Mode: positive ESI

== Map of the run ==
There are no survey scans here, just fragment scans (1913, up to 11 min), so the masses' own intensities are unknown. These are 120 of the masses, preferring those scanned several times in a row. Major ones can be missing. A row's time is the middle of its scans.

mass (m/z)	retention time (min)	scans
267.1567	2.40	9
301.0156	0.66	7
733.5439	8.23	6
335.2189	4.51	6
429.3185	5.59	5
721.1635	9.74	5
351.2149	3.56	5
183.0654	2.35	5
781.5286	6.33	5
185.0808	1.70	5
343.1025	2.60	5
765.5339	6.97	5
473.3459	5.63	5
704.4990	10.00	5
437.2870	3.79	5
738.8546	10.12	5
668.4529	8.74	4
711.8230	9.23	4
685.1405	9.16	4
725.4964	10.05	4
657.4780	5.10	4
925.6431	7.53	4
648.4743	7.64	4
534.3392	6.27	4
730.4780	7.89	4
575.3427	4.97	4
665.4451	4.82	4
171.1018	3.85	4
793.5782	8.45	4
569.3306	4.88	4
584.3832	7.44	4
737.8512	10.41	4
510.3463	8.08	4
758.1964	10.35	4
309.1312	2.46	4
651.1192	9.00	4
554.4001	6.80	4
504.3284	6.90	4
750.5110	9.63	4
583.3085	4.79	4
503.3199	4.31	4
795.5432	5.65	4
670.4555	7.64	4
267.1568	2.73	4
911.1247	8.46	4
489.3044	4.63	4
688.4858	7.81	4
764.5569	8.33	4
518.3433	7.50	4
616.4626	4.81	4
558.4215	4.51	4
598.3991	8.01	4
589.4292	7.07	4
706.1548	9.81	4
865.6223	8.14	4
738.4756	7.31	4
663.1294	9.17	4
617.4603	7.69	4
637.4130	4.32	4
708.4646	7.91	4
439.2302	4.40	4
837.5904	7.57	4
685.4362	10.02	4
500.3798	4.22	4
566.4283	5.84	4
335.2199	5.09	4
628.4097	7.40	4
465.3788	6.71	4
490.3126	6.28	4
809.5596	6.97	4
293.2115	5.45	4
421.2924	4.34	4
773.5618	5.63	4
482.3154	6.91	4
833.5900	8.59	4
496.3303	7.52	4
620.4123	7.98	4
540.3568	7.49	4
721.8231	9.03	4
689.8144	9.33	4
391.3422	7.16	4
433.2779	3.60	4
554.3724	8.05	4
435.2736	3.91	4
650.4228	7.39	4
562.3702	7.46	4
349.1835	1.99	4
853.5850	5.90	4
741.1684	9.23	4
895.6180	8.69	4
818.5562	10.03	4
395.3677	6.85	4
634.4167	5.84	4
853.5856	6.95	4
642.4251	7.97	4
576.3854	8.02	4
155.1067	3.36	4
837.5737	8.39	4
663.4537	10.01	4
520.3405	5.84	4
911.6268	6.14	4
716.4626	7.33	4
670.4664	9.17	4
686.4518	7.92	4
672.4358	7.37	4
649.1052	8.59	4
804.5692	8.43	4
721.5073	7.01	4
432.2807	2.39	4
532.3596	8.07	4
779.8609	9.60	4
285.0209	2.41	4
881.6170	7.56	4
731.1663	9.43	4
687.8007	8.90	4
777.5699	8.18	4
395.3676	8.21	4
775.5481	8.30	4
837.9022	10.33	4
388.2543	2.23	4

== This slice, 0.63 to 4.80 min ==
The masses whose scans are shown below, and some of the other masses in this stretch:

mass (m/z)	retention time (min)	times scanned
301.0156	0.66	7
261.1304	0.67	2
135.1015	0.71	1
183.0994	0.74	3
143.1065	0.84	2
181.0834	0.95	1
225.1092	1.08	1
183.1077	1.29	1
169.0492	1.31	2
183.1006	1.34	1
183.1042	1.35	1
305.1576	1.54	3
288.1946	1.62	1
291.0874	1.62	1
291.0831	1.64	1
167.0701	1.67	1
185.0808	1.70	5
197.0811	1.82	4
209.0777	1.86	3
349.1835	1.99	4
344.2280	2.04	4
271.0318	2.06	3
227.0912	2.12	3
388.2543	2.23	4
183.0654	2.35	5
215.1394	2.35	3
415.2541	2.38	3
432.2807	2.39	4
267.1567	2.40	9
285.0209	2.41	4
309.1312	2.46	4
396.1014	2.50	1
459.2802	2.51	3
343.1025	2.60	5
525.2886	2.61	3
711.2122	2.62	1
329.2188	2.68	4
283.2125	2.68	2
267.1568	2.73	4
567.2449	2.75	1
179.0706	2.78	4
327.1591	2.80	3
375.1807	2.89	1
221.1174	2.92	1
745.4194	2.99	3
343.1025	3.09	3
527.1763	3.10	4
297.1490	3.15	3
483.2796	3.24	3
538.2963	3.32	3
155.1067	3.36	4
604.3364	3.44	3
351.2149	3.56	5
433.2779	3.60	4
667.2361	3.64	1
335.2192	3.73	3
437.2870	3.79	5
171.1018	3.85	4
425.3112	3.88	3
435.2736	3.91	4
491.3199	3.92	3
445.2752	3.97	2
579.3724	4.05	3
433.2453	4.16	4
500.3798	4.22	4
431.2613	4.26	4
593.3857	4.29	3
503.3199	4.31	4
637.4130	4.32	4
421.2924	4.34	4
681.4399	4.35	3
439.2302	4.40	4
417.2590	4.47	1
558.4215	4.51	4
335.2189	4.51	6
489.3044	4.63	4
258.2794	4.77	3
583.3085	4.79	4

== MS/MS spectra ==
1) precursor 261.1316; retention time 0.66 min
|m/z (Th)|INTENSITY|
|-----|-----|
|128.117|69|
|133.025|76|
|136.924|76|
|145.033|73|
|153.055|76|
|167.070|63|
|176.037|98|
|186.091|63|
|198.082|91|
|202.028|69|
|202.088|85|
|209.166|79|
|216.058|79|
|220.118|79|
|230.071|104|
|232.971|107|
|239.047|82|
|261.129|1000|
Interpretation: Ion formula probably C10H22NaO6+. This ion alone may not settle the call.

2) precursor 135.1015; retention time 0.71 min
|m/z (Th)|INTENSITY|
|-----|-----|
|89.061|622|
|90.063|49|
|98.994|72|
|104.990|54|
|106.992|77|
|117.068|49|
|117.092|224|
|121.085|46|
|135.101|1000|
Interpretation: Ion formula C6H15O3+; adduct and structure open. This scan alone may not settle the call.

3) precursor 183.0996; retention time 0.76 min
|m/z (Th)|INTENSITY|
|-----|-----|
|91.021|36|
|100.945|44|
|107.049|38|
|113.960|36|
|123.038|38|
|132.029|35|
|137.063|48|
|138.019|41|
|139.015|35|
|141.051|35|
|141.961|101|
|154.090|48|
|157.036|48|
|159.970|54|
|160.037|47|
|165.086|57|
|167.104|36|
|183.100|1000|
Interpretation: Likely inorganic or metal-containing ion. This scan alone may not settle the call.

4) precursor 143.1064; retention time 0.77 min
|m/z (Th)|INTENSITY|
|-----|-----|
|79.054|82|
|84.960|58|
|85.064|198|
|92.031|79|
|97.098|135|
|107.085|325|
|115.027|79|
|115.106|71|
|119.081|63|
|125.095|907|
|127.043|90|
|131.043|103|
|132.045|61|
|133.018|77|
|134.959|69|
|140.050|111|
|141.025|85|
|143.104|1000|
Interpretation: Precursor loses H2O to 125.095, 2 H2O to 107.085. Candidate ion formulas, none certain: C8H15O2+ 0.91. If right, neutral C8H14O2, [M+H]+. If C8H15O2+: assigned product ions: 125.095 C8H13O+, 107.085 C8H11+, 85.064 C5H9O+, 79.054 C6H7+. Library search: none.

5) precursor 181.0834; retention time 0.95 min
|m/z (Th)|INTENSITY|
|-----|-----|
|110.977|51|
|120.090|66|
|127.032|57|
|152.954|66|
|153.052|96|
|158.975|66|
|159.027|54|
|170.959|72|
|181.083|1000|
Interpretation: Ion formula probably C8H14NaO3+. This scan alone may not settle the call.

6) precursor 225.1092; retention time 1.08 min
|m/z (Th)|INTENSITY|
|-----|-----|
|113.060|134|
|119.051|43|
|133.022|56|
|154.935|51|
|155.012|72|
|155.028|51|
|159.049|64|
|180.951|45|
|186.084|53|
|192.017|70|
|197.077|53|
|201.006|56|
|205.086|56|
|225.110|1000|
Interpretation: Ion formula probably C10H18NaO4+. This scan alone may not settle the call.

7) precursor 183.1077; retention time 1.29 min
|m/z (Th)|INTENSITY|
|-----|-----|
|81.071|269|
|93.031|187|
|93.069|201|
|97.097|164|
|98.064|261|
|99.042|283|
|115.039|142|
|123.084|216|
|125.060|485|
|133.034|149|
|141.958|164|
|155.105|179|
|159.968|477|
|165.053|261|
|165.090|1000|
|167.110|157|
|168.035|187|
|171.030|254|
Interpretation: Formula: undetermined. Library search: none.

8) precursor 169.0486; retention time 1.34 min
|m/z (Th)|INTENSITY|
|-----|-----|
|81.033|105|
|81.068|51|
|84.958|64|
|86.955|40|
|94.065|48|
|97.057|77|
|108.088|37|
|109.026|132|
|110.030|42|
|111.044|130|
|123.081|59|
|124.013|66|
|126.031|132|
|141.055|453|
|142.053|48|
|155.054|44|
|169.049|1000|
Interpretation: Ion C8H9O4+, likely [M+H]+ of C8H8O4; structure open. This scan alone may not settle the call.
Assigned peaks: m/z 81.033 C5H5O+ loss of C3H4O3; m/z 111.044 C6H7O2+ loss of C2H2O2; m/z 126.031 C6H6O3+•; m/z 141.055 C7H9O3+ loss of CO; m/z 169.049 precursor
Structure candidates for C8H8O4 [M+H]+, most likely first: 0.14 2,6-Dimethoxyquinone, COC1=CC(=O)C=C(OC)C1=O; 0.11 2,5-Dimethoxy-1,4-benzoquinone, COC1=CC(=O)C(OC)=CC1=O; 0.04 4,5-dimethoxycyclohexa-3,5-diene-1,2-dione, COC1=CC(=O)C(=O)C=C1OC; 0.03 3,5-dimethoxycyclohexa-3,5-diene-1,2-dione, COC1=CC(=O)C(=O)C(OC)=C1; 0.68 not listed

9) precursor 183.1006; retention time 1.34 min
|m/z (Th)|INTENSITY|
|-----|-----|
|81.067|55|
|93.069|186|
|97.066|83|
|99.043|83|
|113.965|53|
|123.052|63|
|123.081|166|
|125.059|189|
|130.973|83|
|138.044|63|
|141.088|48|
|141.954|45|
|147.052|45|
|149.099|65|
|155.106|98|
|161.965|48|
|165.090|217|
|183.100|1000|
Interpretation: Precursor loses H2O to 165.090, CO to 155.106. By mass alone: 155.106 C9H15O2+, 125.059 C7H9O2+, 123.081 C8H11O+, 93.069 C7H9+. Formula: undetermined. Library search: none.

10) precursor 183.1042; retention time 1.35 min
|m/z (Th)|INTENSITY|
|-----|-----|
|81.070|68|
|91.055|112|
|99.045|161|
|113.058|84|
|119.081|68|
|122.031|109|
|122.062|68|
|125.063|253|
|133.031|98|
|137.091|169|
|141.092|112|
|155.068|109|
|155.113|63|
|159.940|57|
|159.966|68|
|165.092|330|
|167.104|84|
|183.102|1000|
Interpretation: Precursor loses H2O to 165.092. Formula: undetermined. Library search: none.

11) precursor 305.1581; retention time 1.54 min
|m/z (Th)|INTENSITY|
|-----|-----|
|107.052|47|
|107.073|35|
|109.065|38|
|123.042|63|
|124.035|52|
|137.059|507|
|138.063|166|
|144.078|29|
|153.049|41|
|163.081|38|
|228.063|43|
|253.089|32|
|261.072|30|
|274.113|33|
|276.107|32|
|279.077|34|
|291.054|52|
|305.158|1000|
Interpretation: [M+Na]+ of C12H26O7; probably Hexaethylene glycol, OCCOCCOCCOCCOCCOCCO or a near isomer. This ion alone may not settle the call.
Assigned peaks: m/z 109.065 C7H9O+; m/z 137.059 C8H9O2+; m/z 305.158 precursor

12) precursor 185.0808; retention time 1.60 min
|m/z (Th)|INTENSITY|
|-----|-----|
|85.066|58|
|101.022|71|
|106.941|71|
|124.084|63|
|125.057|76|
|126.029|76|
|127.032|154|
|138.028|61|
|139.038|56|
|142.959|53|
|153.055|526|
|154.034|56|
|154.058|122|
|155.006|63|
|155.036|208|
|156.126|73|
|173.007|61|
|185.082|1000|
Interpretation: Precursor loses CH4O to 153.055, C2H6O to 139.038. By mass alone: 153.055 C8H9O3+, 101.022 C4H5O3+. Formula: undetermined. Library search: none.

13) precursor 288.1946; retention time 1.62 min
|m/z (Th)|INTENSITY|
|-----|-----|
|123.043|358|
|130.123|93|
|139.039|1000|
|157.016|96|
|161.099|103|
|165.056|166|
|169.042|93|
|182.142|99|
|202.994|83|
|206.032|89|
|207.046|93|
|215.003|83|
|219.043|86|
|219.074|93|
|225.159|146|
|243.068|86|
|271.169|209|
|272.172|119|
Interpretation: By mass alone: 130.123 C7H16NO+. Formula: undetermined. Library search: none.

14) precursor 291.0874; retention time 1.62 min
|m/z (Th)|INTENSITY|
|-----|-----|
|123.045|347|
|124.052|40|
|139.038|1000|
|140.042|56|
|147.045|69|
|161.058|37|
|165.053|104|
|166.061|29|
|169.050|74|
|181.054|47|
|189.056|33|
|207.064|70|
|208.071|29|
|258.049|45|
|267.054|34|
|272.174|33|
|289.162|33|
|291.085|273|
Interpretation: Ion C15H15O6+, likely [M+H]+ of C15H14O6; structure open. This scan alone may not settle the call.
Assigned peaks: m/z 139.038 C7H7O3+ loss of C8H8O3; m/z 147.045 C9H7O2+ loss of C6H8O4; m/z 169.050 C8H9O4+ loss of C7H6O2; m/z 207.064 C11H11O4+ loss of C4H4O2; m/z 291.085 precursor
Structure candidates for C15H14O6 [M+H]+, most likely first: 0.32 epicatechin, Oc1cc(O)c2c(c1)OC(c1ccc(O)c(O)c1)C(O)C2; 0.04 3`,4,4`,5,7-Pentahydroxyflavan, Oc1cc(O)c2c(c1)OC(c1ccc(O)c(O)c1)CC2O; 0.03 2-(2,3-dihydroxyphenyl)-3,4-dihydro-2H-chromene-3,5,7-triol, Oc1cc(O)c2c(c1)OC(c1cccc(O)c1O)C(O)C2; 0.61 not listed

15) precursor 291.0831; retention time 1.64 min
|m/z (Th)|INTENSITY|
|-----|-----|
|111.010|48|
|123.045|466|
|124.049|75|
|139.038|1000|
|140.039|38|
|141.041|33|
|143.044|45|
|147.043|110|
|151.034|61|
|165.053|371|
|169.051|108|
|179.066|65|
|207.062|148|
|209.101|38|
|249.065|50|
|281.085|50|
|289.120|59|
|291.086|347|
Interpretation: Ion formula probably C13H16NaO6+. This scan alone may not settle the call.
Assigned peaks: m/z 123.045 C7H7O2+ loss of C6H9NaO4; m/z 139.038 C7H7O3+ loss of C6H9NaO3; m/z 147.043 C9H7O2+ loss of C4H9NaO4; m/z 165.053 C9H9O3+ loss of C4H7NaO3; m/z 207.062 C9H12NaO4+ loss of C4H4O2; m/z 291.086 precursor

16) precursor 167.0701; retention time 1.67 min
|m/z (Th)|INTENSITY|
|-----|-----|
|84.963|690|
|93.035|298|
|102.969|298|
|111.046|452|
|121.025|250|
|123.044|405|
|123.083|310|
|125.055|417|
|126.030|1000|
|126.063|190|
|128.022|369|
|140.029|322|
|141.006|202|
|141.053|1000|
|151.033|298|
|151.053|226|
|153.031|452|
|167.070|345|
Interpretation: Ion C9H11O3+, likely [M+H]+ of C9H10O3; structure open. Some main peaks are unassigned, so the spectrum may be mixed.

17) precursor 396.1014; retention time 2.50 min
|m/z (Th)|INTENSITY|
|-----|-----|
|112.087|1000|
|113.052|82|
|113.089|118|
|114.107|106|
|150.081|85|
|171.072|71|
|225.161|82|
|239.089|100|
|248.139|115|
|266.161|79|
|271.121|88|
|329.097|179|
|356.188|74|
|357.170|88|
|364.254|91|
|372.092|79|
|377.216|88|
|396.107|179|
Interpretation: By mass alone: 112.087 C5H10N3+. Formula: undetermined. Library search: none.

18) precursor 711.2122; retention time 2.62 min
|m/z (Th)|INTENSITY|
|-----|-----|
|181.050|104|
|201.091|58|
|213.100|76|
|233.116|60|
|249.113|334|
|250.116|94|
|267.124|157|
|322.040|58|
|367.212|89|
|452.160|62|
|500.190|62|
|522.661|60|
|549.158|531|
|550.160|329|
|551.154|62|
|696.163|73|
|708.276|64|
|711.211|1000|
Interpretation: Ion formula probably C30H40NaO18+. This scan alone may not settle the call.
Assigned peaks: m/z 181.050 C9H9O4+; m/z 201.091 C13H13O2+; m/z 249.113 C14H17O4+; m/z 367.212 C20H31O6+; m/z 500.190 C23H32O12+•; m/z 551.154 C29H27O11+; m/z 711.211 precursor

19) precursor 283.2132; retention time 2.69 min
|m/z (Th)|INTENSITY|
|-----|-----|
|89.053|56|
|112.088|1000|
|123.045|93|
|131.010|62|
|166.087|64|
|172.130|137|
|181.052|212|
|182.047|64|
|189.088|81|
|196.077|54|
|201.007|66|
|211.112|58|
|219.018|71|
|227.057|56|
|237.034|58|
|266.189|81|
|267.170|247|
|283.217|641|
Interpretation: By mass alone: 166.087 C9H12NO2+. Candidate ion formulas, none certain: C14H27N4O2+ 0.13. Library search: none.

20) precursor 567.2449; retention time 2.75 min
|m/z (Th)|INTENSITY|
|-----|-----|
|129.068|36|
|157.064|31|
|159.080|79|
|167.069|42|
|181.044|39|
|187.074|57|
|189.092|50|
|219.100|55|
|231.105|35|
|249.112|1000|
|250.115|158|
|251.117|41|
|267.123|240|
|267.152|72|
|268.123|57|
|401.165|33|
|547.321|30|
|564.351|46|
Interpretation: Ion C28H39O12+, likely [M+H]+ of C28H38O12; structure open.
Assigned peaks: m/z 159.080 C11H11O+; m/z 219.100 C13H15O3+; m/z 249.112 C14H17O4+; m/z 267.123 C14H19O5+
Structure candidates for C28H38O12 [M+H]+, most likely first: 0.30 COc1cc(C2c3c(cc(OC)c(O)c3OC)CC(CO)C2COC2OC(C)C(O)C(O)C2O)cc(OC)c1O; 0.14 COc1cc(C2c3cc(OC)c(O)c(OC)c3CC(CO)C2COC2OC(C)C(O)C(O)C2O)cc(OC)c1O; 0.07 COc1cc(C2c3c(cc(OC)c(O)c3OC)CC(COC3OC(C)C(O)C(O)C3O)C2CO)cc(OC)c1O; 0.49 not listed

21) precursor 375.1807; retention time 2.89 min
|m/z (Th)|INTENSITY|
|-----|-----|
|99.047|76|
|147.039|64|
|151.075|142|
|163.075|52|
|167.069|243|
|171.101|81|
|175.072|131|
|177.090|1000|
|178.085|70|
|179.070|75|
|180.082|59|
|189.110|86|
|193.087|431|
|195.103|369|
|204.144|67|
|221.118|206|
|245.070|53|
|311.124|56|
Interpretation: Ion C21H27O6+, likely [M+H]+ of C21H26O6; structure open. This scan alone may not settle the call.
Assigned peaks: m/z 151.075 C9H11O2+; m/z 163.075 C10H11O2+; m/z 167.069 C9H11O3+; m/z 171.101 C9H15O3+; m/z 177.090 C11H13O2+ loss of C10H14O4; m/z 179.070 C10H11O3+ loss of C11H16O3; m/z 193.087 C11H13O3+ loss of C10H14O3
Structure candidates for C21H26O6 [M+H]+, most likely first: 0.04 Hexahydrocurcumin, COc1cc(CCC(=O)CC(O)CCc2ccc(O)c(OC)c2)ccc1O; 0.04 CC=Cc1cc(OC)c(O)c(C(CO)Cc2cc(OC)c(O)c(OC)c2)c1; 0.03 COc1cc(C2Oc3c(OC)cc(CCCO)cc3C2C)cc(OC)c1O (in silico); 0.89 not listed

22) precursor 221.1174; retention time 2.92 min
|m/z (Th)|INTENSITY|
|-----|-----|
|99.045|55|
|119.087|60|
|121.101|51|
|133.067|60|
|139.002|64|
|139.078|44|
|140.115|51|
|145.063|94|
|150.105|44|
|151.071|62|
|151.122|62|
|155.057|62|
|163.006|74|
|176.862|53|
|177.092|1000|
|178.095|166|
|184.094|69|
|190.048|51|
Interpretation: Ion formula C13H17O3+; adduct and structure open. This scan alone may not settle the call.

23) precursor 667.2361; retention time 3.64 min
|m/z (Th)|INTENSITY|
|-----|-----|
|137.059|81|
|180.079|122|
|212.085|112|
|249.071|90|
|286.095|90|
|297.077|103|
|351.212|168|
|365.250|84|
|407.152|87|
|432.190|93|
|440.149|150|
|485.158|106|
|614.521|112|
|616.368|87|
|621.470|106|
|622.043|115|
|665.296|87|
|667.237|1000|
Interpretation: Ion formula probably C33H40NaO13+.

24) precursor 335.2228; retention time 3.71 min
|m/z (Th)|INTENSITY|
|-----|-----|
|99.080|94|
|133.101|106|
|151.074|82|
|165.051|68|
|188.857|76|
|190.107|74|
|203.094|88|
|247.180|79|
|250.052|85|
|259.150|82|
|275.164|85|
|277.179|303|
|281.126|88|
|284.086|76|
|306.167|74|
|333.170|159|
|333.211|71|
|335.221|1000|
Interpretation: Ion formula C20H31O4+; adduct and structure open. This scan alone may not settle the call.

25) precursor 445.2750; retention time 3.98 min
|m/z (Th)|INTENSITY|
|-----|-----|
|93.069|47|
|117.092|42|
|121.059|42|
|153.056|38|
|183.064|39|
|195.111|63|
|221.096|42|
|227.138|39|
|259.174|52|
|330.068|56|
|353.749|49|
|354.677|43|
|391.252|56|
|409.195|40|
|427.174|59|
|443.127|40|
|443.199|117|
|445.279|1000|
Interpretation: Formula: undetermined. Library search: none.

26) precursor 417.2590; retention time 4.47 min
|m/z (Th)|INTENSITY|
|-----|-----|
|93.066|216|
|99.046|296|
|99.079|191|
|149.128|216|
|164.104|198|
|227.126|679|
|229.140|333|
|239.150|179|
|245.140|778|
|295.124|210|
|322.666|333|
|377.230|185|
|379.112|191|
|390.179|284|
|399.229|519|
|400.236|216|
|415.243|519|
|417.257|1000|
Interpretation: By mass alone: 149.128 C6H17N2O2+. Formula: undetermined. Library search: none.

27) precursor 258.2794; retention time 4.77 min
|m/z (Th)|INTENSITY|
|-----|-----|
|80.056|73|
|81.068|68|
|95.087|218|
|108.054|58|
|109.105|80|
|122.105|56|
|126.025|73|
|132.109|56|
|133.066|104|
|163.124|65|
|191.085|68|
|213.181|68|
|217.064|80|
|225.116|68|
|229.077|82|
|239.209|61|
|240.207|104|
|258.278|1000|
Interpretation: Ion formula probably C16H36NO+. This scan alone may not settle the call.

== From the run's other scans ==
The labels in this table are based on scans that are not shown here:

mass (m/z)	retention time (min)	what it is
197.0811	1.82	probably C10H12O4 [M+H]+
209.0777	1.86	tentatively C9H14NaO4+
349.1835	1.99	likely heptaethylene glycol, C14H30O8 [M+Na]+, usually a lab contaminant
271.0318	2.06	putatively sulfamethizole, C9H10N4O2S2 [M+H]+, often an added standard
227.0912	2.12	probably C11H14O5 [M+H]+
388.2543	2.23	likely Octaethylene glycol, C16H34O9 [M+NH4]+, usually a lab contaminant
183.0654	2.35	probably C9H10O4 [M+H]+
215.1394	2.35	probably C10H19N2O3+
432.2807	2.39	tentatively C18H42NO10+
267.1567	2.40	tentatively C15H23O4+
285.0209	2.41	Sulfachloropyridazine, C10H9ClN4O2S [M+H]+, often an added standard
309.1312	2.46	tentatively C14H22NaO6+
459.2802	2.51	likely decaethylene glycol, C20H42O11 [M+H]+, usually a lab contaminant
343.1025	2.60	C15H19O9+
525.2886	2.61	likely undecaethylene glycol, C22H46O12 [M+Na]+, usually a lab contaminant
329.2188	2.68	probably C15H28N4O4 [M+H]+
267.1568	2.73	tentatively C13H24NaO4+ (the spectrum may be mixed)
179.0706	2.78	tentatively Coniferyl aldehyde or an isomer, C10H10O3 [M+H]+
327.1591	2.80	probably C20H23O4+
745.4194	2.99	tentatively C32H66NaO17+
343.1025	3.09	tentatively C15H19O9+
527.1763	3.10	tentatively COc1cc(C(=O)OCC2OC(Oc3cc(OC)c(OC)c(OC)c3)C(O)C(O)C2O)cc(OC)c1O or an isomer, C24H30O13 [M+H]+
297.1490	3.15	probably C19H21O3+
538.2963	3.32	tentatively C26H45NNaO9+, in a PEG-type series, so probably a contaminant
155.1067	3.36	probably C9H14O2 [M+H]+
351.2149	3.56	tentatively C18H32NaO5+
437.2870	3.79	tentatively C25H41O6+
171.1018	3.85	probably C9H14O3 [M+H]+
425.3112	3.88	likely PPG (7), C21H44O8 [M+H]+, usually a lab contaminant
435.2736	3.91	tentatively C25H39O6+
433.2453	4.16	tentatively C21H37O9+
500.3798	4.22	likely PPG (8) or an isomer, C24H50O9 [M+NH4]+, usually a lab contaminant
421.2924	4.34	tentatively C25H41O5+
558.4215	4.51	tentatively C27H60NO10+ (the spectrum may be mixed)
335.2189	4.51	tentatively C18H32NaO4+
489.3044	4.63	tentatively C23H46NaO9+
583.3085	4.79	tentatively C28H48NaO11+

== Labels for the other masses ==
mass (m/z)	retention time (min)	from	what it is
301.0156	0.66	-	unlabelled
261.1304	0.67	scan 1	tentatively C10H22NaO6+
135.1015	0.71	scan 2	probably C6H15O3+
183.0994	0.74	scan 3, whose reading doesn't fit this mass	unlabelled
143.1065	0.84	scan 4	unlabelled
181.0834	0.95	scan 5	tentatively C8H14NaO3+
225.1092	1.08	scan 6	tentatively C10H18NaO4+
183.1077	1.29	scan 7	unlabelled
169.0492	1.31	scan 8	probably C8H8O4 [M+H]+
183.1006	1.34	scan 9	unlabelled
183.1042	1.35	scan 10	unlabelled
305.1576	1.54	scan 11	likely Hexaethylene glycol or an isomer, C12H26O7 [M+Na]+, usually a lab contaminant
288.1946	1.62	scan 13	unlabelled
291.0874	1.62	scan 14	probably C15H14O6 [M+H]+
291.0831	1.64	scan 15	tentatively C13H16NaO6+
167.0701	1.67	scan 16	probably C9H10O3 [M+H]+ (the spectrum may be mixed)
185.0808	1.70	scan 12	unlabelled
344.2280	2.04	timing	probably [M+NH4]+ of the molecule that gives 349.1835 (likely heptaethylene glycol), usually a lab contaminant
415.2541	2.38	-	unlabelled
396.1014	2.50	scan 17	unlabelled
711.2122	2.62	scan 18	tentatively C30H40NaO18+
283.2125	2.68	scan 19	unlabelled
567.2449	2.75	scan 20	probably C28H38O12 [M+H]+
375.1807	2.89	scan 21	probably C21H26O6 [M+H]+
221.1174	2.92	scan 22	probably C13H17O3+
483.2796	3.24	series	likely an ethoxylated polymer, in a series with steps of C2H4O
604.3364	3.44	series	likely an ethoxylated polymer, in a series with steps of C2H4O
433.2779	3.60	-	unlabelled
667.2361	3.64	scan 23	tentatively C33H40NaO13+
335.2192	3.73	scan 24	probably C20H31O4+
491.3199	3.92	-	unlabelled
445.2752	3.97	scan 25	unlabelled
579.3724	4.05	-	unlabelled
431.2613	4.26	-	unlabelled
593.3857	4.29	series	likely an ethoxylated polymer, in a series with steps of C2H4O
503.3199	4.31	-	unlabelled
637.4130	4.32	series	likely an ethoxylated polymer, in a series with steps of C2H4O
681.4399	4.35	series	likely an ethoxylated polymer, in a series with steps of C2H4O
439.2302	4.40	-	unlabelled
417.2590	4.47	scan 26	unlabelled
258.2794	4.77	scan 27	tentatively C16H36NO+

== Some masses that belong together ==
- At 1.99 min, 2 masses probably come from one molecule, likely heptaethylene glycol (C14H30O8), usually a lab contaminant: 349.1835 [M+Na]+ and 344.2280 [M+NH4]+.